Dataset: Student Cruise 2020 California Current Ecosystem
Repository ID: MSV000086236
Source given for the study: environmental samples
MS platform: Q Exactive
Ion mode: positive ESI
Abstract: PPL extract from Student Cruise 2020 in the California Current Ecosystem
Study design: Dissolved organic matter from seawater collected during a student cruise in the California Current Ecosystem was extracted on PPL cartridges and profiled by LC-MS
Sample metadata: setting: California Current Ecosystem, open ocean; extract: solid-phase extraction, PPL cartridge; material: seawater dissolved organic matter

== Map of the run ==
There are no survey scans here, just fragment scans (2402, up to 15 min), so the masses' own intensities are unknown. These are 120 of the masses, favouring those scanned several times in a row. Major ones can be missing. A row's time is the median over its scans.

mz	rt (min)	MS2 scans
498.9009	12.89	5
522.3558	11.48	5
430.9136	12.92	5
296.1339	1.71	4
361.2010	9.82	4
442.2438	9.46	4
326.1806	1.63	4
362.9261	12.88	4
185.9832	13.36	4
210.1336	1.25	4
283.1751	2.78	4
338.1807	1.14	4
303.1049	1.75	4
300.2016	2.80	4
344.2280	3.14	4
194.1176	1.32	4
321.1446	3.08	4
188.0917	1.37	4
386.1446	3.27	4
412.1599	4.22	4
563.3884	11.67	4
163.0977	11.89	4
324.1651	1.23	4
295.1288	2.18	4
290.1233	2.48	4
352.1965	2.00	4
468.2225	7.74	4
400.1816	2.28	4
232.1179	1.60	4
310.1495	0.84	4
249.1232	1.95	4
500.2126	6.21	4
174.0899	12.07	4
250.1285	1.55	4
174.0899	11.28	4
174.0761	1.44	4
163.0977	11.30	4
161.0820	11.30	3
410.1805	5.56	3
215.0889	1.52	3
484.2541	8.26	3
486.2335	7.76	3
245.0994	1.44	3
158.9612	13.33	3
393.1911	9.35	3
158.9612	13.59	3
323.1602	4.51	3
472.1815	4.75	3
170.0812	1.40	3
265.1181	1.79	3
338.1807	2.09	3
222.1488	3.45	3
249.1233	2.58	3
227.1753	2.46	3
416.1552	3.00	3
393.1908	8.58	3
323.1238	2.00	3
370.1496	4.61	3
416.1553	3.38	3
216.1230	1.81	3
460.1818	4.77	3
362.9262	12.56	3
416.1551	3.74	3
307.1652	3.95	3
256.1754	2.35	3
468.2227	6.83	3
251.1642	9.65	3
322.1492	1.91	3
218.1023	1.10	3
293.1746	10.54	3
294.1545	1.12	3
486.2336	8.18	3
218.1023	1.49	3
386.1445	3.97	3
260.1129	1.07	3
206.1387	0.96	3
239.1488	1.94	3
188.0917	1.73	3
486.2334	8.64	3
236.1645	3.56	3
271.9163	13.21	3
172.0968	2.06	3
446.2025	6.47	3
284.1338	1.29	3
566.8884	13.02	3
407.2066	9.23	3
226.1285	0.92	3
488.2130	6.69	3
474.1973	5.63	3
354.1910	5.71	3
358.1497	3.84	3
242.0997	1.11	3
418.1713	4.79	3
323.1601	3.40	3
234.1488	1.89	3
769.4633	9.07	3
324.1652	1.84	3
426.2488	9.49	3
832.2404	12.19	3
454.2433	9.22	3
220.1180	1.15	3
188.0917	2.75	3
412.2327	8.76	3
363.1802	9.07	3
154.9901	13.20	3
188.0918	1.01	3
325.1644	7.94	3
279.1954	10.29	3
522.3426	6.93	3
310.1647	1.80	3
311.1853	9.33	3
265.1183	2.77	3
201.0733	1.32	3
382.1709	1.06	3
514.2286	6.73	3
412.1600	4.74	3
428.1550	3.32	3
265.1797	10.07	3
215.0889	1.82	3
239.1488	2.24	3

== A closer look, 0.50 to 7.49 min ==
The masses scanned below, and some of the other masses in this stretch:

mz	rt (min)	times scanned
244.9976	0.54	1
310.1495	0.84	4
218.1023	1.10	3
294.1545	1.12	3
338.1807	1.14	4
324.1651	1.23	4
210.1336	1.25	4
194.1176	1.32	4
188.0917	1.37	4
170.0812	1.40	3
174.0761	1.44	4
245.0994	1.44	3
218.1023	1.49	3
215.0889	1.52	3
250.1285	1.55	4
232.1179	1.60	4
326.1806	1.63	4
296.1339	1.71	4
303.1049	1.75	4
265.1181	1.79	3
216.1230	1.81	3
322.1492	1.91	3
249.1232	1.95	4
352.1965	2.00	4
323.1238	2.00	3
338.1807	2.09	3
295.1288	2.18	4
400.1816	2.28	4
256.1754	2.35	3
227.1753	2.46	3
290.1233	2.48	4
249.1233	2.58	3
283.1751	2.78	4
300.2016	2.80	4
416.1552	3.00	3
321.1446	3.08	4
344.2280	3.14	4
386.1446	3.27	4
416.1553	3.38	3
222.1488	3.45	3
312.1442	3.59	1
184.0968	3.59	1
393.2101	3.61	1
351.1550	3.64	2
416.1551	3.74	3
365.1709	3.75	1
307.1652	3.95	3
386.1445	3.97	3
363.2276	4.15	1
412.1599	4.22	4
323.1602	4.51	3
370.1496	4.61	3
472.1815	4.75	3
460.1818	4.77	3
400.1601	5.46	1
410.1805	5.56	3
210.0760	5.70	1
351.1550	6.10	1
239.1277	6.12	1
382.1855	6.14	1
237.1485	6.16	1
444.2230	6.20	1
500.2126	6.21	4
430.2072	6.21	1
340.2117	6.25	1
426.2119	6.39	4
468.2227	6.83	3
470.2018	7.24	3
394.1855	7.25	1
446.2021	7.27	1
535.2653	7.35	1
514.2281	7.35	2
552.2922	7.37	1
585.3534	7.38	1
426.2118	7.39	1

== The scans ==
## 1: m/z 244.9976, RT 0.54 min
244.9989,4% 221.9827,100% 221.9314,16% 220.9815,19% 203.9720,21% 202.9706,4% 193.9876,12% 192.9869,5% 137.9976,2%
Likely inorganic or metal-containing ion.

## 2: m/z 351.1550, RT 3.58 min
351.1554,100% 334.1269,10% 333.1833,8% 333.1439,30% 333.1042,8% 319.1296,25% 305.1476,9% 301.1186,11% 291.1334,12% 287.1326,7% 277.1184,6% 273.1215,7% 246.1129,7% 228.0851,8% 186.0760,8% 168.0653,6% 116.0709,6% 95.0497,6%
Ion formula C17H23N2O6+; adduct and structure open.
Peak assignments: 351.1554 C17H23N2O6+ (precursor); 319.1296 C16H19N2O5+ loss of CH4O; 301.1186 C16H17N2O4+; 277.1184 C14H17N2O4+ loss of C3H6O2; 273.1215 C12H19NO6+•; 246.1129 C14H16NO3+; 186.0760 C8H12NO4+; 168.0653 C8H10NO3+; 116.0709 C5H10NO2+; 95.0497 C6H7O+

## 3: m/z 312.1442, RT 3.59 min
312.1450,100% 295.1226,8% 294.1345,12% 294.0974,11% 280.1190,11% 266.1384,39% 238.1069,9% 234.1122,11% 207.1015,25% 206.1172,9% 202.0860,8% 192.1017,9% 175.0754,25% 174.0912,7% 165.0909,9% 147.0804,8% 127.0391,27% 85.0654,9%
Ion C15H22NO6+, likely [M+H]+ of C15H21NO6; structure open.
Candidates for C15H21NO6 [M+H]+, with the chance of each: Domoic acid, CC(=CC=CC(C)C(=O)O)C1CNC(C(=O)O)C1CC(=O)O, p=17%; something else, p=83%
Peak assignments: 312.1450 C15H22NO6+ (precursor); 294.1345 C15H20NO5+ loss of H2O; 280.1190 C14H18NO5+ loss of CH4O; 234.1122 C13H16NO3+ loss of C2H6O3; 207.1015 C12H15O3+; 206.1172 C12H16NO2+; 202.0860 C12H12NO2+; 192.1017 C11H14NO2+; 175.0754 C11H11O2+; 174.0912 C11H12NO+; 165.0909 C10H13O2+; 147.0804 C10H11O+; 127.0391 C6H7O3+; 85.0654 C5H9O+

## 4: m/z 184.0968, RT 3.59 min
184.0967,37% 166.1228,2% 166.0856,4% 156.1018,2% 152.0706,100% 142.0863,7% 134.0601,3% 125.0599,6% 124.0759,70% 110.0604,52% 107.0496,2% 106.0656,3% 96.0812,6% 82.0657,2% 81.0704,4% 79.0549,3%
Ion C9H14NO3+, likely [M+H]+ of C9H13NO3; structure open.
Peak assignments: 184.0967 C9H14NO3+ (precursor); 152.0706 C8H10NO2+ loss of CH4O; 142.0863 C7H12NO2+ loss of C2H2O; 125.0599 C7H9O2+ loss of C2H5NO; 124.0759 C7H10NO+ loss of C2H4O2; 110.0604 C6H8NO+ loss of C3H6O2; 96.0812 C6H10N+ loss of C3H4O3; 81.0704 C6H9+

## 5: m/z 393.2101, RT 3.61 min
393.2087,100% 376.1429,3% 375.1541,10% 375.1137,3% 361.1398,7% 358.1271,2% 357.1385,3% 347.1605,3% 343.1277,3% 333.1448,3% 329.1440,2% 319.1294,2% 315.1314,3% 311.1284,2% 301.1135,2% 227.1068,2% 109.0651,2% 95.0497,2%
Ion formula C16H34NaO9+; adduct and structure open. Another ion of the same compound would help confirm this.

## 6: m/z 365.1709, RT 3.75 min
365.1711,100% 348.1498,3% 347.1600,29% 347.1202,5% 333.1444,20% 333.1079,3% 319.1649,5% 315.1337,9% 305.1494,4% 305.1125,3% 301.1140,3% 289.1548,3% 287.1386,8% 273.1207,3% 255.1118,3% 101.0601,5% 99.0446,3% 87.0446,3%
Ion formula C18H25N2O6+; adduct and structure open.

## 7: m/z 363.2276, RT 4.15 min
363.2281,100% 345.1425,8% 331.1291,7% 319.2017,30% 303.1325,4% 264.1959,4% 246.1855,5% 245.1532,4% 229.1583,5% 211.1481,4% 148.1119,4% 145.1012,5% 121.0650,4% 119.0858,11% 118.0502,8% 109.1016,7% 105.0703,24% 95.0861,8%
Candidate ion formulas, none certain: C20H31N2O4+, score 0.65. Top candidate: [M+H]+ of C20H30N2O4. Under C20H31N2O4+: assigned ions: 319.2017 C18H27N2O3+, 264.1959 C16H26NO2+, 246.1855 C16H24NO+, 211.1481 C16H19+, 148.1119 C10H14N+, 145.1012 C11H13+, 121.0650 C8H9O+, 119.0858 C9H11+, 118.0502 C4H8NO3+, 109.1016 C8H13+, 105.0703 C8H9+, 95.0861 C7H11+.

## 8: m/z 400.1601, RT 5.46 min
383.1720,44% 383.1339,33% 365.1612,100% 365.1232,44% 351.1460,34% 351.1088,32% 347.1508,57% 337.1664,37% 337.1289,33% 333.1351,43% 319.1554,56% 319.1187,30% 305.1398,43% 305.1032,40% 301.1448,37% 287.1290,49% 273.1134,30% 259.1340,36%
Ion C18H26NO9+, likely [M+NH4]+ of C18H22O9; structure open.
Peak assignments: 383.1339 C18H23O9+ loss of NH3; 365.1232 C18H21O8+ loss of H2O + NH3; 351.1088 C17H19O8+; 337.1289 C17H21O7+ loss of CH5NO2; 319.1187 C17H19O6+; 305.1398 C17H21O5+ loss of CH5NO4; 305.1032 C16H17O6+; 287.1290 C17H19O4+; 273.1134 C16H17O4+; 259.1340 C16H19O3+

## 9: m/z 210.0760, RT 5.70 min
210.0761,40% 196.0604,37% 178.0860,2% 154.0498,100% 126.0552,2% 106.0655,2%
Ion C10H12NO4+, likely [M+H]+ of C10H11NO4; structure open.
Peak assignments: 210.0761 C10H12NO4+ (precursor); 196.0604 C9H10NO4+ loss of CH2; 154.0498 C7H8NO3+ loss of C3H4O

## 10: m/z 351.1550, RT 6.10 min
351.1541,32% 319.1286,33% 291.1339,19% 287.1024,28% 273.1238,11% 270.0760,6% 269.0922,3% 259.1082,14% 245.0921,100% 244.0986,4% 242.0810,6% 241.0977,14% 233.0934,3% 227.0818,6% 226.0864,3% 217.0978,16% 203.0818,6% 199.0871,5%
Ion formula C17H23N2O6+; adduct and structure open.
Peak assignments: 351.1541 C17H23N2O6+ (precursor); 291.1339 C15H19N2O4+ loss of C2H4O2; 273.1238 C15H17N2O3+ loss of C2H6O3; 270.0760 C15H12NO4+; 259.1082 C14H15N2O3+ loss of C3H8O3; 245.0921 C13H13N2O3+; 242.0810 C14H12NO3+; 241.0977 C14H13N2O2+; 217.0978 C12H13N2O2+; 203.0818 C11H11N2O2+; 199.0871 C12H11N2O+

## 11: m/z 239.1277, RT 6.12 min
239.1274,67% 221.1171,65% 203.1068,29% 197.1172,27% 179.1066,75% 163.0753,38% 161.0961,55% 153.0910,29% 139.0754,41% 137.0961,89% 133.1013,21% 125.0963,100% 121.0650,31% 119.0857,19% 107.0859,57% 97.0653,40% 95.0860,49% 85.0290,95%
Ion C13H19O4+, likely [M+H]+ of C13H18O4; structure open.
Peak assignments: 239.1274 C13H19O4+ (precursor); 221.1171 C13H17O3+ loss of H2O; 203.1068 C13H15O2+ loss of 2 H2O; 197.1172 C11H17O3+ loss of C2H2O; 179.1066 C11H15O2+ loss of C2H4O2; 163.0753 C10H11O2+ loss of C3H8O2; 161.0961 C11H13O+ loss of C2H6O3; 153.0910 C9H13O2+ loss of C4H6O2; 139.0754 C8H11O2+; 137.0961 C9H13O+; 133.1013 C10H13+; 125.0963 C8H13O+; 121.0650 C8H9O+; 119.0857 C9H11+; 107.0859 C8H11+; 97.0653 C6H9O+; 95.0860 C7H11+; 85.0290 C4H5O2+

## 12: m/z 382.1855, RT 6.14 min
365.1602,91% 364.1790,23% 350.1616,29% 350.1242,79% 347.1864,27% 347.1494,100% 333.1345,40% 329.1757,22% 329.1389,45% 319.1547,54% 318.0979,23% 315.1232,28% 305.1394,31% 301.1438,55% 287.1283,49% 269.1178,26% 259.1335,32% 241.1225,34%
Ion formula C19H28NO7+; adduct and structure open.
Peak assignments: 365.1602 C19H25O7+ loss of NH3; 350.1616 C18H24NO6+ loss of CH4O; 347.1494 C19H23O6+ loss of H2O + NH3; 333.1345 C18H21O6+; 329.1389 C19H21O5+ loss of 2 H2O + NH3; 319.1547 C18H23O5+ loss of CH5NO2; 315.1232 C18H19O5+; 305.1394 C17H21O5+ loss of C2H7NO2; 301.1438 C18H21O4+; 287.1283 C17H19O4+; 269.1178 C17H17O3+; 259.1335 C16H19O3+; 241.1225 C16H17O2+

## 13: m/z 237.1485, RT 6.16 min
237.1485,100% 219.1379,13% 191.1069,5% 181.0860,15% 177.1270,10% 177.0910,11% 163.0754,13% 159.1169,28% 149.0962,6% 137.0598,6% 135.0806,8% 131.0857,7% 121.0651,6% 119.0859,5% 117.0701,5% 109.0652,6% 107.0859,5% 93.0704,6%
Ion C14H21O3+, likely [M+H]+ of C14H20O3; structure open.
Peak assignments: 237.1485 C14H21O3+ (precursor); 219.1379 C14H19O2+ loss of H2O; 191.1069 C12H15O2+ loss of C2H6O; 181.0860 C10H13O3+ loss of C4H8; 177.1270 C12H17O+ loss of C2H4O2; 177.0910 C11H13O2+ loss of C3H8O; 163.0754 C10H11O2+ loss of C4H10O; 159.1169 C12H15+ loss of C2H6O3; 149.0962 C10H13O+ loss of C4H8O2; 137.0598 C8H9O2+; 135.0806 C9H11O+; 131.0857 C10H11+; 121.0651 C8H9O+; 119.0859 C9H11+; 117.0701 C9H9+; 109.0652 C7H9O+; 107.0859 C8H11+; 93.0704 C7H9+

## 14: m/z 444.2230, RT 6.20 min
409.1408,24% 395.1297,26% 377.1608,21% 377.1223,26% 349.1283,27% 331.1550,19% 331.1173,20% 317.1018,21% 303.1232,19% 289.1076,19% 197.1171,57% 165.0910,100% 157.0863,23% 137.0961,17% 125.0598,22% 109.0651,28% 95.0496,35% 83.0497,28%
Ion formula C21H34NO9+; adduct and structure open. Another ion of the same compound would help confirm this.
Peak assignments: 377.1608 C20H25O7+; 349.1283 C18H21O7+; 331.1550 C19H23O5+; 197.1171 C11H17O3+; 165.0910 C10H13O2+; 157.0863 C8H13O3+; 137.0961 C9H13O+; 125.0598 C7H9O2+; 109.0651 C7H9O+; 95.0496 C6H7O+; 83.0497 C5H7O+

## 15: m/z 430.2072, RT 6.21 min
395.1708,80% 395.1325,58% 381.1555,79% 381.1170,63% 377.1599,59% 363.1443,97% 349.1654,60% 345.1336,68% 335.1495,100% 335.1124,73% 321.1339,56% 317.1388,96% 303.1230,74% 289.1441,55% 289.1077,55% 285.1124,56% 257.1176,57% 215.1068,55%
Ion C20H32NO9+, likely [M+NH4]+ of C20H28O9; structure open.
Peak assignments: 395.1708 C20H27O8+ loss of H2O + NH3; 381.1555 C19H25O8+; 377.1599 C20H25O7+ loss of 2 H2O + NH3; 363.1443 C19H23O7+; 349.1654 C19H25O6+; 345.1336 C19H21O6+; 335.1495 C18H23O6+; 321.1339 C17H21O6+; 317.1388 C18H21O5+; 303.1230 C17H19O5+; 289.1441 C17H21O4+; 285.1124 C17H17O4+; 215.1068 C14H15O2+

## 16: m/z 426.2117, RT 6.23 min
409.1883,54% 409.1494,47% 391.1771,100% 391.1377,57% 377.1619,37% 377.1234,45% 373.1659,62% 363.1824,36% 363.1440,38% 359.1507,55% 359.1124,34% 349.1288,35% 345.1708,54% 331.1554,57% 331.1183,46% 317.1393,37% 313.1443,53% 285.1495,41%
Ion C21H32NO8+, likely [M+NH4]+ of C21H28O8; structure open.
Peak assignments: 391.1771 C21H27O7+ loss of H2O + NH3; 373.1659 C21H25O6+ loss of 2 H2O + NH3; 363.1824 C20H27O6+ loss of CH5NO2; 363.1440 C19H23O7+; 359.1507 C20H23O6+; 349.1288 C18H21O7+; 345.1708 C20H25O5+; 331.1554 C19H23O5+; 331.1183 C18H19O6+; 317.1393 C18H21O5+; 313.1443 C19H21O4+; 285.1495 C18H21O3+

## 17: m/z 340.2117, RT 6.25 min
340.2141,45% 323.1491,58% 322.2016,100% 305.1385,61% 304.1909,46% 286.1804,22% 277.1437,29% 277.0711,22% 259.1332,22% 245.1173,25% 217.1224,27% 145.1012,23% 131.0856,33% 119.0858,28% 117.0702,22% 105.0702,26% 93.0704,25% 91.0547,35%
Ion formula C18H30NO5+; adduct and structure open.
Peak assignments: 340.2141 C18H30NO5+ (precursor); 322.2016 C18H28NO4+ loss of H2O; 304.1909 C18H26NO3+ loss of 2 H2O; 286.1804 C18H24NO2+ loss of 3 H2O; 277.1437 C16H21O4+; 259.1332 C16H19O3+; 245.1173 C15H17O3+; 145.1012 C11H13+; 131.0856 C10H11+; 119.0858 C9H11+; 117.0702 C9H9+; 105.0702 C8H9+; 93.0704 C7H9+; 91.0547 C7H7+

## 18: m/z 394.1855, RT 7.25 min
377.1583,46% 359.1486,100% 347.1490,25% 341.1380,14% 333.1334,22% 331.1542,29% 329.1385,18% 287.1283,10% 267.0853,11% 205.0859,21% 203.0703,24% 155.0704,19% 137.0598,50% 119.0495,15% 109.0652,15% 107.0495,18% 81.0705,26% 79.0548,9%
Ion C20H28NO7+, likely [M+NH4]+ of C20H24O7; structure open.
Peak assignments: 347.1490 C19H23O6+ loss of CH5NO; 333.1334 C18H21O6+ loss of C2H7NO; 331.1542 C19H23O5+ loss of CH5NO2; 329.1385 C19H21O5+; 287.1283 C17H19O4+; 205.0859 C12H13O3+; 203.0703 C12H11O3+; 155.0704 C8H11O3+; 137.0598 C8H9O2+; 119.0495 C8H7O+; 109.0652 C7H9O+; 107.0495 C7H7O+; 81.0705 C6H9+; 79.0548 C6H7+

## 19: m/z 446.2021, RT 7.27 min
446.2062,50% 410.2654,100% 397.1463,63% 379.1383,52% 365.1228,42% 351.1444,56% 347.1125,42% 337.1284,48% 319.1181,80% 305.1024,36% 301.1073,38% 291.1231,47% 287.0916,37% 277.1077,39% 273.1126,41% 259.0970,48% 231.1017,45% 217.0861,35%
Ion formula C20H32NO10+; adduct and structure open.
Peak assignments: 446.2062 C20H32NO10+ (precursor); 351.1444 C18H23O7+; 337.1284 C17H21O7+; 319.1181 C17H19O6+; 301.1073 C17H17O5+; 231.1017 C14H15O3+; 217.0861 C13H13O3+

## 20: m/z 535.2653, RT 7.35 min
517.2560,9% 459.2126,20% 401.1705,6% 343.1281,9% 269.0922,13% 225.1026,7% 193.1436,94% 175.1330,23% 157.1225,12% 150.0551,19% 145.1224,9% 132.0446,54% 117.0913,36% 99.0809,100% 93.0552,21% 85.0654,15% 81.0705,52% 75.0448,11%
Ion C27H39N2O9+, likely [M+H]+ of C27H38N2O9; structure open.
Peak assignments: 517.2560 C27H37N2O8+ loss of H2O; 269.0922 C15H13N2O3+; 225.1026 C14H13N2O+; 193.1436 C9H21O4+; 175.1330 C9H19O3+; 157.1225 C9H17O2+; 150.0551 C8H8NO2+; 145.1224 C8H17O2+; 132.0446 C8H6NO+; 117.0913 C6H13O2+; 99.0809 C6H11O+; 93.0552 C3H9O3+; 85.0654 C5H9O+; 81.0705 C6H9+; 75.0448 C3H7O2+

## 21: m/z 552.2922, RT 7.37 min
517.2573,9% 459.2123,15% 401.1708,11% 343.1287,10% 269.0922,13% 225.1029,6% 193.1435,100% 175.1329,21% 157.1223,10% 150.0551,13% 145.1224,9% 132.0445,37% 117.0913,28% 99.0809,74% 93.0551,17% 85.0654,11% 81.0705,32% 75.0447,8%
Elutes with scan 20, and together they fit one molecule, C27H38N2O9, as [M+H]+ there and [M+NH4]+ here. So this ion is probably C27H42N3O9+.
Peak assignments: 517.2573 C27H37N2O8+ loss of H2O + NH3; 269.0922 C15H13N2O3+; 225.1029 C14H13N2O+; 193.1435 C9H21O4+; 175.1329 C9H19O3+; 157.1223 C9H17O2+; 150.0551 C8H8NO2+; 145.1224 C8H17O2+; 132.0445 C8H6NO+; 117.0913 C6H13O2+; 99.0809 C6H11O+; 93.0551 C3H9O3+; 85.0654 C5H9O+; 81.0705 C6H9+; 75.0447 C3H7O2+

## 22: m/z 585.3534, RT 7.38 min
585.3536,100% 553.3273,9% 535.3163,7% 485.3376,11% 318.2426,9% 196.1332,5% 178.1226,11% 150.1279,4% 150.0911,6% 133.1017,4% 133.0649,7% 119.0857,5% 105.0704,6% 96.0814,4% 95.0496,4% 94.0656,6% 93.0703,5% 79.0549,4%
Ion C33H49N2O7+, likely [M+H]+ of C33H48N2O7; structure open.
Peak assignments: 585.3536 C33H49N2O7+ (precursor); 553.3273 C32H45N2O6+ loss of CH4O; 485.3376 C29H45N2O4+; 196.1332 C11H18NO2+; 178.1226 C11H16NO+; 150.1279 C10H16N+; 150.0911 C9H12NO+; 133.1017 C10H13+; 133.0649 C9H9O+; 119.0857 C9H11+; 105.0704 C8H9+; 96.0814 C6H10N+; 95.0496 C6H7O+; 94.0656 C6H8N+; 93.0703 C7H9+; 79.0549 C6H7+

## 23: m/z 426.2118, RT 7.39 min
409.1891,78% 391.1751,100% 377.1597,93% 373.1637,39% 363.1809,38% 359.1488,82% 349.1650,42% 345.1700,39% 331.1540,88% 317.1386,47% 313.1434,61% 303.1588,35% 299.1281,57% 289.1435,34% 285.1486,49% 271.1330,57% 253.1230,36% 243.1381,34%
Ion C21H32NO8+, likely [M+NH4]+ of C21H28O8; structure open.

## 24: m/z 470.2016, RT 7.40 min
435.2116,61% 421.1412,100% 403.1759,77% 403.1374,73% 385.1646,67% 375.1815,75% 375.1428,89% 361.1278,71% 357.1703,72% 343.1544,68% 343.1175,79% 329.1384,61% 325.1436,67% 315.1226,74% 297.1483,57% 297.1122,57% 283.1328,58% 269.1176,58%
Ion C22H32NO10+, likely [M+NH4]+ of C22H28O10; structure open.

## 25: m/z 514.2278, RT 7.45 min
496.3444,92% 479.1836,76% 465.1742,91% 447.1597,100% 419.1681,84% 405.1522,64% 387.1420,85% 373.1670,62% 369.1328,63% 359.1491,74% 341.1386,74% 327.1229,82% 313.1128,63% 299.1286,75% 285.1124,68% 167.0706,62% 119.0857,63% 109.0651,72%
Ion C24H36NO11+, likely [M+NH4]+ of C24H32O11; structure open.

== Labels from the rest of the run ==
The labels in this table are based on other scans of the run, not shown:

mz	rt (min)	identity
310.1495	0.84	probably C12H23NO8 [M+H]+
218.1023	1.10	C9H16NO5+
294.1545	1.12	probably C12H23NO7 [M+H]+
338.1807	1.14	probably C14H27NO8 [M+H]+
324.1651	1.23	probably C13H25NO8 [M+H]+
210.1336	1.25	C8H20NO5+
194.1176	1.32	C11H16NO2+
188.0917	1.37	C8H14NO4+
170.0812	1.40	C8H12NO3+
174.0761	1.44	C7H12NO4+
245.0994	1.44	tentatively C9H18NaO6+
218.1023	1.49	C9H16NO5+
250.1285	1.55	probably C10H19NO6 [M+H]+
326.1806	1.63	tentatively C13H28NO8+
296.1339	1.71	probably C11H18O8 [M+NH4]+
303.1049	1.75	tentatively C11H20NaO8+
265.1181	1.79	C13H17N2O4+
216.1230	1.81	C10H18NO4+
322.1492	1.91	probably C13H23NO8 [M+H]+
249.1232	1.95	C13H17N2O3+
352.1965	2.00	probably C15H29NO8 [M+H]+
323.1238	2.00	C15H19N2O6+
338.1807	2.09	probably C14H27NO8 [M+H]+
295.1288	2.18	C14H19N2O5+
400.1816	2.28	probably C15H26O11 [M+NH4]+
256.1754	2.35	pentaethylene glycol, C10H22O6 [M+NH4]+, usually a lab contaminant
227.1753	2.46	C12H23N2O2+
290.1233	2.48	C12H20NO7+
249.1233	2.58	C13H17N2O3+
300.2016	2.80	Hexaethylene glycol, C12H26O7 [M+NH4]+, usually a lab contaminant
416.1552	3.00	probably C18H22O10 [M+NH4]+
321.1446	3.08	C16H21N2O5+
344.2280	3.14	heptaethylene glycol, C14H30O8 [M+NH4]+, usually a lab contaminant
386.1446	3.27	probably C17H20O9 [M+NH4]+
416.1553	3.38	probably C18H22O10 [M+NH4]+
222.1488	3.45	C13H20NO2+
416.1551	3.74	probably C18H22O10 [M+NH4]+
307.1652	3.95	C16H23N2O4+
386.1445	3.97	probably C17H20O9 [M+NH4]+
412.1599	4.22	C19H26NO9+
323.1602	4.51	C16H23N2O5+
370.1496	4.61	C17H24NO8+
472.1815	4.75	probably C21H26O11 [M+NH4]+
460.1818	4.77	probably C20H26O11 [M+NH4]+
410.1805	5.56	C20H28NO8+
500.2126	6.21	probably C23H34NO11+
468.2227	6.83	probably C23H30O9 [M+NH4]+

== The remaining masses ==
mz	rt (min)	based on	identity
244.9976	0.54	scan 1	probably an inorganic or metal-containing ion
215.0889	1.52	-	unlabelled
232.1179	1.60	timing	probably [M+H-H2O]+ of the molecule that gives 250.1285 (C10H19NO6)
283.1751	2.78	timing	probably [M+H]+ of the molecule that gives 300.2016 (Hexaethylene glycol), usually a lab contaminant
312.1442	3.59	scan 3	probably C15H21NO6 [M+H]+
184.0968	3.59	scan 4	probably C9H13NO3 [M+H]+
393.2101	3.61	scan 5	probably C16H34NaO9+
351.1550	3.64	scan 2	C17H23N2O6+
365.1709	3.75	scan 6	probably C18H25N2O6+
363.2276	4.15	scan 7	unlabelled
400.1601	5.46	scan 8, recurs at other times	probably C18H22O9 [M+NH4]+ (perhaps background, or a peak's tail)
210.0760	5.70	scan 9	probably C10H11NO4 [M+H]+
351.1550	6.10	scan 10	C17H23N2O6+
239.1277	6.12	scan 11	probably C13H18O4 [M+H]+
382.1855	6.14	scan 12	C19H28NO7+
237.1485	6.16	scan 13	probably C14H20O3 [M+H]+
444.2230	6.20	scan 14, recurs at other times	probably C21H34NO9+ (perhaps background, or a peak's tail)
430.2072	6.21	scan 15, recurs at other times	probably C20H28O9 [M+NH4]+ (perhaps background, or a peak's tail)
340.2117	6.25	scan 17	C18H30NO5+
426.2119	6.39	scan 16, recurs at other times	probably C21H28O8 [M+NH4]+ (perhaps background, or a peak's tail)
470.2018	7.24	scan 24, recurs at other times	probably C22H28O10 [M+NH4]+ (perhaps background, or a peak's tail)
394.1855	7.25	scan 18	probably C20H24O7 [M+NH4]+
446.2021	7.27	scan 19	C20H32NO10+
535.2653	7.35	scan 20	probably C27H38N2O9 [M+H]+
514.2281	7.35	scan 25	probably C24H32O11 [M+NH4]+
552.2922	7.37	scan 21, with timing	probably [M+NH4]+ of the molecule that gives 535.2653 (C27H38N2O9)
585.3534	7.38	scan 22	probably C33H48N2O7 [M+H]+
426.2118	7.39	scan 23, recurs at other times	probably C21H28O8 [M+NH4]+ (perhaps background, or a peak's tail)

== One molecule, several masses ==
- At 1.55 min, 2 masses probably come from one molecule, C10H19NO6: 250.1285 [M+H]+ and 232.1179 [M+H-H2O]+.
- At 2.80 min, 2 masses probably come from one molecule, Hexaethylene glycol (C12H26O7), usually a lab contaminant: 300.2016 [M+NH4]+ and 283.1751 [M+H]+.
- At 7.35 min, 2 masses probably come from one molecule, C27H38N2O9: 535.2653 [M+H]+ and 552.2922 [M+NH4]+.